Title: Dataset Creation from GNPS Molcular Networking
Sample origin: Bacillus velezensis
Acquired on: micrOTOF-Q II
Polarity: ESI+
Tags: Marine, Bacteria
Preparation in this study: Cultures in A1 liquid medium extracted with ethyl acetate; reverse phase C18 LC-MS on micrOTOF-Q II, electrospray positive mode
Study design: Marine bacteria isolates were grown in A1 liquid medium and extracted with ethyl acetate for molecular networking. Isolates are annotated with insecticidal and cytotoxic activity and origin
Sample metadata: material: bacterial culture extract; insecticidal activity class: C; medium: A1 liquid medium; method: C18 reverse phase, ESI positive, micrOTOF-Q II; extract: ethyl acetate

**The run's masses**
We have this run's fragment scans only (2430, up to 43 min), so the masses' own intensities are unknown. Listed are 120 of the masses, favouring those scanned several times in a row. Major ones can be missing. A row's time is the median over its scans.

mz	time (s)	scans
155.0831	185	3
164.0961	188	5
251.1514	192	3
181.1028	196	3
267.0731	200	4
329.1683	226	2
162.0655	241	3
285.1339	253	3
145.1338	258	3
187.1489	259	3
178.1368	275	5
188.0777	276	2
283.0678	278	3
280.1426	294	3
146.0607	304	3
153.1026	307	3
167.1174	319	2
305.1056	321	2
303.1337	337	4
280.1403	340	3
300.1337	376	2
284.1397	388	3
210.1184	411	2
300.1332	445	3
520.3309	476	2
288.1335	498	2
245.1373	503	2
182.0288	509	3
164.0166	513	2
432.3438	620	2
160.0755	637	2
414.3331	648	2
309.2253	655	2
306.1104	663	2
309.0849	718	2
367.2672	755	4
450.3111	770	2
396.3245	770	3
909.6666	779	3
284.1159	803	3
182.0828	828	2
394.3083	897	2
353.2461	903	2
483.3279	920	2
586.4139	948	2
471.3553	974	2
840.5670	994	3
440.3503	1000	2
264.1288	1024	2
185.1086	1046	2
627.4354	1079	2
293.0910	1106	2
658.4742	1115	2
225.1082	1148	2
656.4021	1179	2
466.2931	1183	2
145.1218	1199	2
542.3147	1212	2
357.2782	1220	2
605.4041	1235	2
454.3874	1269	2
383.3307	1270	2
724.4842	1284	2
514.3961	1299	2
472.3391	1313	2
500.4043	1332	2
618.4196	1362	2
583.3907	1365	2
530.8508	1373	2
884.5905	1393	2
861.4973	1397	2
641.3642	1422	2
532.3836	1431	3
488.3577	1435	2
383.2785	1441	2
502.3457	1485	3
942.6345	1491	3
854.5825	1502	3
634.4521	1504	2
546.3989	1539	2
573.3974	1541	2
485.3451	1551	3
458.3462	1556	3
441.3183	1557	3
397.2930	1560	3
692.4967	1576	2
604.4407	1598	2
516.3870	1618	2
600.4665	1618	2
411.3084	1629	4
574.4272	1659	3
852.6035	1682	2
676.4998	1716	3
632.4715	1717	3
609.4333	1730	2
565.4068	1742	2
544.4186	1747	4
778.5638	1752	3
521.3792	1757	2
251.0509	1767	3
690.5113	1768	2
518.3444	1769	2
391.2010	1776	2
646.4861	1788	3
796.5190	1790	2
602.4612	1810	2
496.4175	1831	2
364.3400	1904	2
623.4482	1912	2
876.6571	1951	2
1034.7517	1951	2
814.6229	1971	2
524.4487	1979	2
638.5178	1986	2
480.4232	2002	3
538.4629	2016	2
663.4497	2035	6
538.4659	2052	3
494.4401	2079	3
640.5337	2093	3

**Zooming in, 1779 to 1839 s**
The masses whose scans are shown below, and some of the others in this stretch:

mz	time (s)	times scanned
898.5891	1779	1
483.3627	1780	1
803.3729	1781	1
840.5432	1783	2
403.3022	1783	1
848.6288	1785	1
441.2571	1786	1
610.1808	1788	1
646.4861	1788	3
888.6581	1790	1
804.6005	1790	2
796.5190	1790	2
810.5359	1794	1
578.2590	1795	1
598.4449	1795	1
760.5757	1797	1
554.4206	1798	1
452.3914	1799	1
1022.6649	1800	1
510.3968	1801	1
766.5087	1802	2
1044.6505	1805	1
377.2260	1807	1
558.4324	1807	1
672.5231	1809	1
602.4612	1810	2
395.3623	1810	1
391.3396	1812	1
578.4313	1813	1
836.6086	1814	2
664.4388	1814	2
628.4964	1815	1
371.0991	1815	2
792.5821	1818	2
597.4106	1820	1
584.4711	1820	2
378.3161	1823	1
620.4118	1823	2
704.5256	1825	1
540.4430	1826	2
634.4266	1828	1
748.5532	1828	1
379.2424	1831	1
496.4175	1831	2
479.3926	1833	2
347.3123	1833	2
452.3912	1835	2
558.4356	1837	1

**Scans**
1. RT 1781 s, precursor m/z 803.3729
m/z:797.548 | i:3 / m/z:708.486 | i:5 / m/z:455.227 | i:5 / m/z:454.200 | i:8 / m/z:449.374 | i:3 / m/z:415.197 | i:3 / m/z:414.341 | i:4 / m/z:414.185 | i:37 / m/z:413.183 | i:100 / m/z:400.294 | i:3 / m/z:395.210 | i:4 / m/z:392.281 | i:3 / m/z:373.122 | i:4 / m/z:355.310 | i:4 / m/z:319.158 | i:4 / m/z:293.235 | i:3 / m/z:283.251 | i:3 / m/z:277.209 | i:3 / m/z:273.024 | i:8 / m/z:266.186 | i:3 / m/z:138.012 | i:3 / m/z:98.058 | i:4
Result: Ion C44H62NaO8P2+, likely [2M+Na]+ of C22H31O4P; structure open. Another ion of the same compound would help confirm this. Confidence 0.74.

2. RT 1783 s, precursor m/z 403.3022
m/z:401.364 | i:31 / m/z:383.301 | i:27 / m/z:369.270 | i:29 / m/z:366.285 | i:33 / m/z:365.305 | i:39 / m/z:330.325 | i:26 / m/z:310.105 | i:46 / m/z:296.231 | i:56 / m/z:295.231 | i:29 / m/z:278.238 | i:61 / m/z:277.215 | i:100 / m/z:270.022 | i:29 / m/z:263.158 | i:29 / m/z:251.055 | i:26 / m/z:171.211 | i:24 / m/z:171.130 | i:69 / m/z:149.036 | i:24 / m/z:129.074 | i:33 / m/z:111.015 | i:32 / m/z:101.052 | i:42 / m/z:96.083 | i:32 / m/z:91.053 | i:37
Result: By mass alone: 171.211 C12H27+.

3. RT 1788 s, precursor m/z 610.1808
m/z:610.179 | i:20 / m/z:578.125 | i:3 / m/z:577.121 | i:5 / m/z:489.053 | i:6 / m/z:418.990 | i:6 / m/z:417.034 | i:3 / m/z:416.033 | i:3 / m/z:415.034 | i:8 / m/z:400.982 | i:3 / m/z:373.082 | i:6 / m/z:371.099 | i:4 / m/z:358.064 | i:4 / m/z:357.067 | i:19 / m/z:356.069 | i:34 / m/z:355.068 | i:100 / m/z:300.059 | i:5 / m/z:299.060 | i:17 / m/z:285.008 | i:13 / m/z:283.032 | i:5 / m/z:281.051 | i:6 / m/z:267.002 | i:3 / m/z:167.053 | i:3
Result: Reads as siloxane background ion. Confidence 0.95.

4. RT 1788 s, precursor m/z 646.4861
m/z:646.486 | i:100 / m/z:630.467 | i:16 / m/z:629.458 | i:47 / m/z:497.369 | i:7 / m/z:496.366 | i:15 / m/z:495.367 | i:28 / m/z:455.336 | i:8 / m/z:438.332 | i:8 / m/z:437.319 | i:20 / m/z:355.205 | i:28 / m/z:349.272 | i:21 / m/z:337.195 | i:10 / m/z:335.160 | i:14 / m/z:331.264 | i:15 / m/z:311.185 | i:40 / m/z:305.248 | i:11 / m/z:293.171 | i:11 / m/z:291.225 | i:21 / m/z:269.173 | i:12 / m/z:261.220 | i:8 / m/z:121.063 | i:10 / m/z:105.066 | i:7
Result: Tentative composition C35H68NO9+. Confidence 0.63.
Peaks:
- 646.486 C35H68NO9+ (precursor)
- 629.458 C35H65O9+ loss of NH3
- 455.336 C26H47O6+
- 349.272 C22H37O3+
- 331.264 C22H35O2+
- 311.185 C17H27O5+
- 305.248 C20H33O2+
- 293.171 C17H25O4+
- 269.173 C15H25O4+
- 261.220 C18H29O+
- 121.063 C8H9O+

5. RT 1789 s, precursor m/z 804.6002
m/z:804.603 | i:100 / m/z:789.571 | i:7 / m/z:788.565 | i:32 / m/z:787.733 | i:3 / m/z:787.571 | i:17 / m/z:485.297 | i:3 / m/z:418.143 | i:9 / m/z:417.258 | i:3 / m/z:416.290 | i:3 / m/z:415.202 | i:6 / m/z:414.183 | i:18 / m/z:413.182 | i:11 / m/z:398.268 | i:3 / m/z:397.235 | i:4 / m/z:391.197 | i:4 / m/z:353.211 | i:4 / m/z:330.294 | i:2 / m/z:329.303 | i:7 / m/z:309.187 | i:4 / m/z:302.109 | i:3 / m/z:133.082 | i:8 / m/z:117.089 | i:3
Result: Tentative composition C40H86NO14+. A better scan would help confirm this. Confidence 0.71.
Peaks:
- 804.603 C40H86NO14+ (precursor)
- 788.565 C39H82NO14+ loss of CH4
- 787.571 C40H83O14+ loss of NH3
- 398.268 C25H36NO3+
- 397.235 C25H33O4+
- 391.197 C18H31O9+
- 353.211 C23H29O3+
- 329.303 C20H41O3+
- 302.109 C9H20NO10+
- 117.089 C6H13O2+

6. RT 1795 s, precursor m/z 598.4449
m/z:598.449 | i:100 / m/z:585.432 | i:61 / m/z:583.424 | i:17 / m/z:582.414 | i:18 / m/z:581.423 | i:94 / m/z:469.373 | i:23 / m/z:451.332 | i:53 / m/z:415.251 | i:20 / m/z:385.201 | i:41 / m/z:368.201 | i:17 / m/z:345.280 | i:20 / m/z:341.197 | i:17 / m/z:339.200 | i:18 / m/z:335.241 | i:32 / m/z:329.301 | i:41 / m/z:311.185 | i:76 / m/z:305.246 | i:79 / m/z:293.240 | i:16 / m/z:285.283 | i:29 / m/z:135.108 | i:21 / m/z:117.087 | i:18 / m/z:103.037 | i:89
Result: By mass alone: 103.037 C4H7O3+. Ranked ion formulas (unconfirmed): C37H60NO5+, score 0.42.

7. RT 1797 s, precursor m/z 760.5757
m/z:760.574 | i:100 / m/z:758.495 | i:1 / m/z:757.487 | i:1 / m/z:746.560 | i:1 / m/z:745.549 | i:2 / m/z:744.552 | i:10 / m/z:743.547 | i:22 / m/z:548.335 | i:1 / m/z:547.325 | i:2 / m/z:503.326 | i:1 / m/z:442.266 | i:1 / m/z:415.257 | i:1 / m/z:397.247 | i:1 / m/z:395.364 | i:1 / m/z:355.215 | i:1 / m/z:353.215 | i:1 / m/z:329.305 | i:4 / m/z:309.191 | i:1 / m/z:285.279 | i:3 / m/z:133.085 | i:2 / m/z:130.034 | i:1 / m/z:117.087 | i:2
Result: Tentatively CCCCCCCCCCCCCCOCCOCCOCCOCCOCCOCCOCCOCCOCCOCCOCCOCCO or a related isomer (C38H78O13, [M+NH4]+). Confidence 0.51.
Peaks:
- 760.574 C38H82NO13+ (precursor)
- 743.547 C38H79O13+ loss of NH3
- 547.325 C24H51O13+
- 329.305 C20H41O3+
- 309.191 C14H29O7+
- 285.279 C18H37O2+
- 133.085 C6H13O3+

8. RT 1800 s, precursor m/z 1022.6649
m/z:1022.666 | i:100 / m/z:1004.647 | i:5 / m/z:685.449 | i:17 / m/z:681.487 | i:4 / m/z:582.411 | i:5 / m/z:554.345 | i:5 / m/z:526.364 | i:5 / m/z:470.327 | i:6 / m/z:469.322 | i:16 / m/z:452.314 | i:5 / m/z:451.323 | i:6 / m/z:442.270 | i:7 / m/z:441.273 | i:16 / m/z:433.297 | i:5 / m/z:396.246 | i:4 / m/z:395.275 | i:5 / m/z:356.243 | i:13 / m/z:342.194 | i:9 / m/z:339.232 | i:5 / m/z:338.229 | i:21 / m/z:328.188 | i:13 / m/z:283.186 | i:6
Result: Tentatively Surfactin B, CC(C)CCCCCCCCC1CC(=O)NC(CCC(=O)O)C(=O)NC(CC(C)C)C(=O)NC(CC(C)C)C(=O)NC(C(C)C)C(=O)NC(CC(=O)O)C(=O)NC(CC(C)C)C(=O)NC(CC(C)C)C(=O)O1 or a related isomer (C52H91N7O13, [M+H]+). Confidence 0.68.
Chance of each structure for C52H91N7O13 [M+H]+:
- Surfactin B, CC(C)CCCCCCCCC1CC(=O)NC(CCC(=O)O)C(=O)NC(CC(C)C)C(=O)NC(CC(C)C)C(=O)NC(C(C)C)C(=O)NC(CC(=O)O)C(=O)NC(CC(C)C)C(=O)NC(CC(C)C)C(=O)O1 0.43
- Surfactin, CCCCCCCCCCCC1CC(=O)NC(CCC(=O)O)C(=O)NC(CC(C)C)C(=O)NC(CC(C)C)C(=O)NC(C(C)C)C(=O)NC(CC(=O)O)C(=O)NC(CC(C)C)C(=O)NC(CC(C)C)C(=O)O1 0.20
- other 0.37

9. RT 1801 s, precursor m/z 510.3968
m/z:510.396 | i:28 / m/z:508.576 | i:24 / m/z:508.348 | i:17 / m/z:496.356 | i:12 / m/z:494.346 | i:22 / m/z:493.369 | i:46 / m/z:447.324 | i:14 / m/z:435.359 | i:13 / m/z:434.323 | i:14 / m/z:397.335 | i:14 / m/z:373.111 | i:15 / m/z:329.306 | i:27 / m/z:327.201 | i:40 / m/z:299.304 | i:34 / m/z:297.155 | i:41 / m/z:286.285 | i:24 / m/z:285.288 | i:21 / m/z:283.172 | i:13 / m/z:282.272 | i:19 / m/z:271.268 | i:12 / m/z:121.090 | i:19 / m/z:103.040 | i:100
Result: Neutral losses: NH3 to 493.369, C2H5NO2 to 435.359.

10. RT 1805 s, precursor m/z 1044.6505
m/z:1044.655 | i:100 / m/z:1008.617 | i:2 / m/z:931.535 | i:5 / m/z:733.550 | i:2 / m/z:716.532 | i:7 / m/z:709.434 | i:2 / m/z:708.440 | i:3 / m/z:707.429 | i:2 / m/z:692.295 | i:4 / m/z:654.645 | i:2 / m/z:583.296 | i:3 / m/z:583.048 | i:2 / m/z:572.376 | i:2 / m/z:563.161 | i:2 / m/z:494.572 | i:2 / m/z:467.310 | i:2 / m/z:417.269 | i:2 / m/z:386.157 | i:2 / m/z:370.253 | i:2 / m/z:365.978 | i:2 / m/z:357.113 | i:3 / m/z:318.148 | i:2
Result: [M+Na]+ of C52H91N7O13; probably Surfactin B, CC(C)CCCCCCCCC1CC(=O)NC(CCC(=O)O)C(=O)NC(CC(C)C)C(=O)NC(CC(C)C)C(=O)NC(C(C)C)C(=O)NC(CC(=O)O)C(=O)NC(CC(C)C)C(=O)NC(CC(C)C)C(=O)O1 or a near isomer. A better scan would help confirm this. Confidence 0.71.
Chance of each structure for C52H91N7O13 [M+Na]+:
- Surfactin B, CC(C)CCCCCCCCC1CC(=O)NC(CCC(=O)O)C(=O)NC(CC(C)C)C(=O)NC(CC(C)C)C(=O)NC(C(C)C)C(=O)NC(CC(=O)O)C(=O)NC(CC(C)C)C(=O)NC(CC(C)C)C(=O)O1 0.11
- other 0.89
Peaks:
- 1044.655 C52H91N7NaO13+ (precursor)
- 931.535 C45H76N6NaO13+

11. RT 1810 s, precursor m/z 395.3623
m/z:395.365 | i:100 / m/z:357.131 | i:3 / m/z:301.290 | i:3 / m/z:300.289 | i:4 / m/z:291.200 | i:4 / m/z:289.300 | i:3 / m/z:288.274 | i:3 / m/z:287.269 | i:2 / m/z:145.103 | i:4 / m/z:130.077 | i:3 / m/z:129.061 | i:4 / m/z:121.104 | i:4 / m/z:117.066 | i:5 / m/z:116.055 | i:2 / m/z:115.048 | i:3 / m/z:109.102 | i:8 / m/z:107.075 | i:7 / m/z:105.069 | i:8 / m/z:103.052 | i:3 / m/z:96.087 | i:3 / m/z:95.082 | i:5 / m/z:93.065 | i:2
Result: By mass alone: 115.048 C4H7N2O2+, 109.102 C8H13+.

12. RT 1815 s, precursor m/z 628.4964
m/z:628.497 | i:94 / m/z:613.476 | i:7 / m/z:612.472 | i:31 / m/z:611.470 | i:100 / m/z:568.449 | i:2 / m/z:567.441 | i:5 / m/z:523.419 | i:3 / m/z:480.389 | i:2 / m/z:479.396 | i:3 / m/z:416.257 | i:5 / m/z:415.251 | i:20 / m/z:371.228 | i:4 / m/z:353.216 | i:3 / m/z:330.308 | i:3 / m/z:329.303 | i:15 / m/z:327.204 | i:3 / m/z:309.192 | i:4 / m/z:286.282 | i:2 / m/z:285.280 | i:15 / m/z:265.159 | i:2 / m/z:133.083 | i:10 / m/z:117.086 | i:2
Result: Tentatively CCCCCCCCCCCCCCOCCOCCOCCOCCOCCOCCOCCOCCOCCO or a related isomer (C32H66O10, [M+NH4]+). Confidence 0.53.
Peaks:
- 628.497 C32H70NO10+ (precursor)
- 611.470 C32H67O10+ loss of NH3
- 567.441 C30H63O9+ loss of C2H7NO
- 415.251 C18H39O10+
- 371.228 C16H35O9+
- 329.303 C20H41O3+
- 285.280 C18H37O2+

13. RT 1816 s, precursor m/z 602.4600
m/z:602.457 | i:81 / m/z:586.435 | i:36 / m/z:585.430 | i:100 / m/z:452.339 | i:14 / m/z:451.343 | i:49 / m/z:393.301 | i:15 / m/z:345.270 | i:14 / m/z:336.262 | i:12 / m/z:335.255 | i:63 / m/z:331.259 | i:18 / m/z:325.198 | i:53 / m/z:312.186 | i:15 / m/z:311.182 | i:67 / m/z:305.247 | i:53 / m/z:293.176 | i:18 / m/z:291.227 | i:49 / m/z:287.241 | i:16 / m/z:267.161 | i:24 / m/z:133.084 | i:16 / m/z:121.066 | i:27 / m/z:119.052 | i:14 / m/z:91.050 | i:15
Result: Neutral losses: NH3 to 585.430.

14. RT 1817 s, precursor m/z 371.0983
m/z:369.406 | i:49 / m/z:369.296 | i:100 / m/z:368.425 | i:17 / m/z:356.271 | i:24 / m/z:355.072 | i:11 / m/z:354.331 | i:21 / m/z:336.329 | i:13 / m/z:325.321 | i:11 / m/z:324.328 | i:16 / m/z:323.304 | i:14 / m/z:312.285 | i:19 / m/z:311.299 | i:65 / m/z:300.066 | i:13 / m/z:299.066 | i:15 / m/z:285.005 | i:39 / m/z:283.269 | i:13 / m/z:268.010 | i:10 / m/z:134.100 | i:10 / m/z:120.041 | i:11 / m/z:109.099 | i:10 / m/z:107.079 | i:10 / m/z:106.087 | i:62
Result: By mass alone: 107.079 C3H11N2O2+, 106.087 C4H12NO2+.

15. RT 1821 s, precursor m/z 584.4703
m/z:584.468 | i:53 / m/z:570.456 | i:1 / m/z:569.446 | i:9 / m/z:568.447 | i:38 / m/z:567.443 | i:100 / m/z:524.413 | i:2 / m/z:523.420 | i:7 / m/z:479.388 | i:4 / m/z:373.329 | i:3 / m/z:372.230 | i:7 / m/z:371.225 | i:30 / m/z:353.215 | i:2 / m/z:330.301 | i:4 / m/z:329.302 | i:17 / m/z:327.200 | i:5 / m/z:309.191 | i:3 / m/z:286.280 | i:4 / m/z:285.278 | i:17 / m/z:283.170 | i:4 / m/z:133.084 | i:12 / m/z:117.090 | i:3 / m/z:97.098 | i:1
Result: Tentatively CCCCCCCCCCCCCCOCCOCCOCCOCCOCCOCCOCCOCCO or a related isomer (C30H62O9, [M+NH4]+). Confidence 0.56. Class: Organooxygen compounds.
Peaks:
- 584.468 C30H66NO9+ (precursor)
- 567.443 C30H63O9+ loss of NH3
- 523.420 C28H59O8+ loss of C2H7NO
- 371.225 C16H35O9+
- 327.200 C14H31O8+
- 285.278 C18H37O2+
- 133.084 C6H13O3+

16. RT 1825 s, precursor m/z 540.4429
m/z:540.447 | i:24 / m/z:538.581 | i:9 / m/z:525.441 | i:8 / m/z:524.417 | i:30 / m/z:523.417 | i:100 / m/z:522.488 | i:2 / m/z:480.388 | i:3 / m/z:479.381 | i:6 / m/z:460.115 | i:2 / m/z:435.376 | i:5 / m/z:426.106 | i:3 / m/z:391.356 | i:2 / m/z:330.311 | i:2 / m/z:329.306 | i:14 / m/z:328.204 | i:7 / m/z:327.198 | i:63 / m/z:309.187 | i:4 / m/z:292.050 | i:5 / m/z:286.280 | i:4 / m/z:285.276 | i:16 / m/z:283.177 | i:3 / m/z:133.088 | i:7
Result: Tentative composition C28H62NO8+. Confidence 0.78.
Peaks:
- 540.447 C28H62NO8+ (precursor)
- 524.417 C27H58NO8+ loss of CH4
- 523.417 C28H59O8+ loss of NH3
- 327.198 C14H31O8+
- 285.276 C18H37O2+

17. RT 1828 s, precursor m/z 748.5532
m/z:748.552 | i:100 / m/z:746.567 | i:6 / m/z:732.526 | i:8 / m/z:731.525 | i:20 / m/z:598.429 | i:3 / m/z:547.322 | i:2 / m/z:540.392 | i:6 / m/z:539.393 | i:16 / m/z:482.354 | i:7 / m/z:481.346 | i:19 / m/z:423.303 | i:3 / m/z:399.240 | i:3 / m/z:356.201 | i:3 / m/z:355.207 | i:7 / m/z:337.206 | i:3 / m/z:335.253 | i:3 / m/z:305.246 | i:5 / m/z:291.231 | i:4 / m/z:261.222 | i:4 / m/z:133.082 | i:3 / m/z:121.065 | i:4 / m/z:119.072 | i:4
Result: Neutral losses: NH3 to 731.525.

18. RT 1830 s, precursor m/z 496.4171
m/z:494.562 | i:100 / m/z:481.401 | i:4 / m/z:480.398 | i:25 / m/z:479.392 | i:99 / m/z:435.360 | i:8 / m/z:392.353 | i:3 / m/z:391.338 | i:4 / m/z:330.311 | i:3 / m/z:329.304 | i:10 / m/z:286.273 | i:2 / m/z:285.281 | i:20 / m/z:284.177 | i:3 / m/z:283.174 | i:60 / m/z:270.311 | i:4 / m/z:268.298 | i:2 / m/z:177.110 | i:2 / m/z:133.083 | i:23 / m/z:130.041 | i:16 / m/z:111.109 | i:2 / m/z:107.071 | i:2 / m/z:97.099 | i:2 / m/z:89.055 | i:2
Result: Ion C26H58NO7+, likely [M+NH4]+ of C26H54O7; structure open.

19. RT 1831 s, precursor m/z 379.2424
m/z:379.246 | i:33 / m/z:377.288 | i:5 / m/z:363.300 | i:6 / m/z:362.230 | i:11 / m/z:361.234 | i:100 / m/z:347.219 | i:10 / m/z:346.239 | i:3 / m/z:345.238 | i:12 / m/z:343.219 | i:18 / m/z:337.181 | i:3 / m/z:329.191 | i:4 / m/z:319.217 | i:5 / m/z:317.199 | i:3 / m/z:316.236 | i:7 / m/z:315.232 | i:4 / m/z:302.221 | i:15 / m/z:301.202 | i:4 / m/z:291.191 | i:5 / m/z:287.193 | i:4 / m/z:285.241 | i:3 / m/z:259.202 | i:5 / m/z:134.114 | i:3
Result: Neutral losses: 2 H2O to 343.219. Ranked ion formulas (unconfirmed): C17H35N2O7+, score 0.44.

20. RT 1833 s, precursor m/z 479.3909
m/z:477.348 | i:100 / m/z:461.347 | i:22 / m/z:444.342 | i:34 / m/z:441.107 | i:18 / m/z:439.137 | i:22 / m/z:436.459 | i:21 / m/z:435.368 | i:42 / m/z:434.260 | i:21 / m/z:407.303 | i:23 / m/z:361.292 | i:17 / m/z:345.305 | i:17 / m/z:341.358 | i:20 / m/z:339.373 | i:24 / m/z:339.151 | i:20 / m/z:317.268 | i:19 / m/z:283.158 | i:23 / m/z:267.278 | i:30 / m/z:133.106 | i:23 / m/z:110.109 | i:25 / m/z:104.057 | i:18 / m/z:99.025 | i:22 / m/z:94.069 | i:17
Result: Comes out with scan 18, and the two masses fit one molecule, C26H54O7, as [M+NH4]+ there and [M+H]+ here. So this ion is probably C26H55O7+.

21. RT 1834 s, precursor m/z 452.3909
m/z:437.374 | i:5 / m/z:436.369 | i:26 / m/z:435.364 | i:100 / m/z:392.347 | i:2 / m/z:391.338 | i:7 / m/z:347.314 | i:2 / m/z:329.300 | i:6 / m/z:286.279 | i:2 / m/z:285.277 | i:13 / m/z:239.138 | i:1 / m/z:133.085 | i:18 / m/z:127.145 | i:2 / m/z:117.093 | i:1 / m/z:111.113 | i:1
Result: Tentatively CCCCCCCCCCCCCCOCCOCCOCCOCCOCCO or a related isomer (C24H50O6, [M+NH4]+). Confidence 0.63.
Peaks:
- 435.364 C24H51O6+ loss of NH3
- 391.338 C22H47O5+ loss of C2H7NO

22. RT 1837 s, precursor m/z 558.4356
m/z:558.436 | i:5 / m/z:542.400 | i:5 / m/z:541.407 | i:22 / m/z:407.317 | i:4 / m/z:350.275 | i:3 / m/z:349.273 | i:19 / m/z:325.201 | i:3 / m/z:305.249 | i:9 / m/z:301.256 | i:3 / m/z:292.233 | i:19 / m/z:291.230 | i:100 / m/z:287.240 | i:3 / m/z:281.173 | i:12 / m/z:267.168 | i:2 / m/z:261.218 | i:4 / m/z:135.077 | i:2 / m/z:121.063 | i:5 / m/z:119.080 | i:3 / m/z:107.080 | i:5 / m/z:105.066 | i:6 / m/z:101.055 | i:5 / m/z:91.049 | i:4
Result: Neutral losses: NH3 to 541.407. By mass alone: 107.080 C3H11N2O2+.

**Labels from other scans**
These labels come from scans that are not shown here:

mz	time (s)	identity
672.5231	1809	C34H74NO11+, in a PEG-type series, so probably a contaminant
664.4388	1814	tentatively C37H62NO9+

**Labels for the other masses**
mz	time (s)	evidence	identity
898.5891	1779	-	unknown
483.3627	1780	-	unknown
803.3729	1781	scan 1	probably C22H31O4P [2M+Na]+
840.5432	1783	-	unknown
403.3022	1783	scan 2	unknown
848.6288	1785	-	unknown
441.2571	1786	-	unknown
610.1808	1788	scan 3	probably a siloxane background ion
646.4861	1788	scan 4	tentatively C35H68NO9+, in a PEG-type series, so probably a contaminant
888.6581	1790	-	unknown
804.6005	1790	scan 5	tentatively C40H86NO14+
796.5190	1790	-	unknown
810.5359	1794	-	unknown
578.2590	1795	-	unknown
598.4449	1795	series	likely an ethoxylated polymer, one of a series 44.026 Da apart in neutral mass
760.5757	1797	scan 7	tentatively CCCCCCCCCCCCCCOCCOCCOCCOCCOCCOCCOCCOCCOCCOCCOCCOCCO or an isomer, C38H78O13 [M+NH4]+, usually a lab contaminant
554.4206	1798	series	likely an ethoxylated polymer, one of a series 44.026 Da apart in neutral mass
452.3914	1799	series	likely an ethoxylated polymer, one of a series 44.026 Da apart in neutral mass
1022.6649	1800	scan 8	tentatively Surfactin B or an isomer, C52H91N7O13 [M+H]+
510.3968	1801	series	likely an ethoxylated polymer, one of a series 44.026 Da apart in neutral mass
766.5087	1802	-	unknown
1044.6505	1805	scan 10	likely Surfactin B or an isomer, C52H91N7O13 [M+Na]+
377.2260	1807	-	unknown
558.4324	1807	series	likely an ethoxylated polymer, one of a series 44.026 Da apart in neutral mass
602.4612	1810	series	likely an ethoxylated polymer, one of a series 44.026 Da apart in neutral mass
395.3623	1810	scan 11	unknown
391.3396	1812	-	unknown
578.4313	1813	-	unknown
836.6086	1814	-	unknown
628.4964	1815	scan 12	tentatively CCCCCCCCCCCCCCOCCOCCOCCOCCOCCOCCOCCOCCOCCO or an isomer, C32H66O10 [M+NH4]+, usually a lab contaminant
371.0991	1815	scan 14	unknown
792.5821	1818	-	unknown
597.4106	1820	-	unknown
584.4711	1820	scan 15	tentatively CCCCCCCCCCCCCCOCCOCCOCCOCCOCCOCCOCCOCCO or an isomer, C30H62O9 [M+NH4]+, usually a lab contaminant
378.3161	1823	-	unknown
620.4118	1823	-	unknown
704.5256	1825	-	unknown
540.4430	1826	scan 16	tentatively C28H62NO8+, in a PEG-type series, so probably a contaminant
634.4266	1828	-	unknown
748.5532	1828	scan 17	unknown
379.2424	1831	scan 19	unknown
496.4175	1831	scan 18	probably C26H54O7 [M+NH4]+, in a PEG-type series, so probably a contaminant
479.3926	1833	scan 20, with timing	probably [M+H]+ of the molecule that gives 496.4175 (C26H54O7), in a PEG-type series, so probably a contaminant
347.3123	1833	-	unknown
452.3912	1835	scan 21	tentatively CCCCCCCCCCCCCCOCCOCCOCCOCCOCCO or an isomer, C24H50O6 [M+NH4]+, usually a lab contaminant
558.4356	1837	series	likely an ethoxylated polymer, one of a series 44.026 Da apart in neutral mass

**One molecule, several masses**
- At 1831 s, 2 masses probably come from one molecule, C26H54O7, in a PEG-type series, so probably a contaminant: 496.4175 [M+NH4]+ and 479.3926 [M+H]+.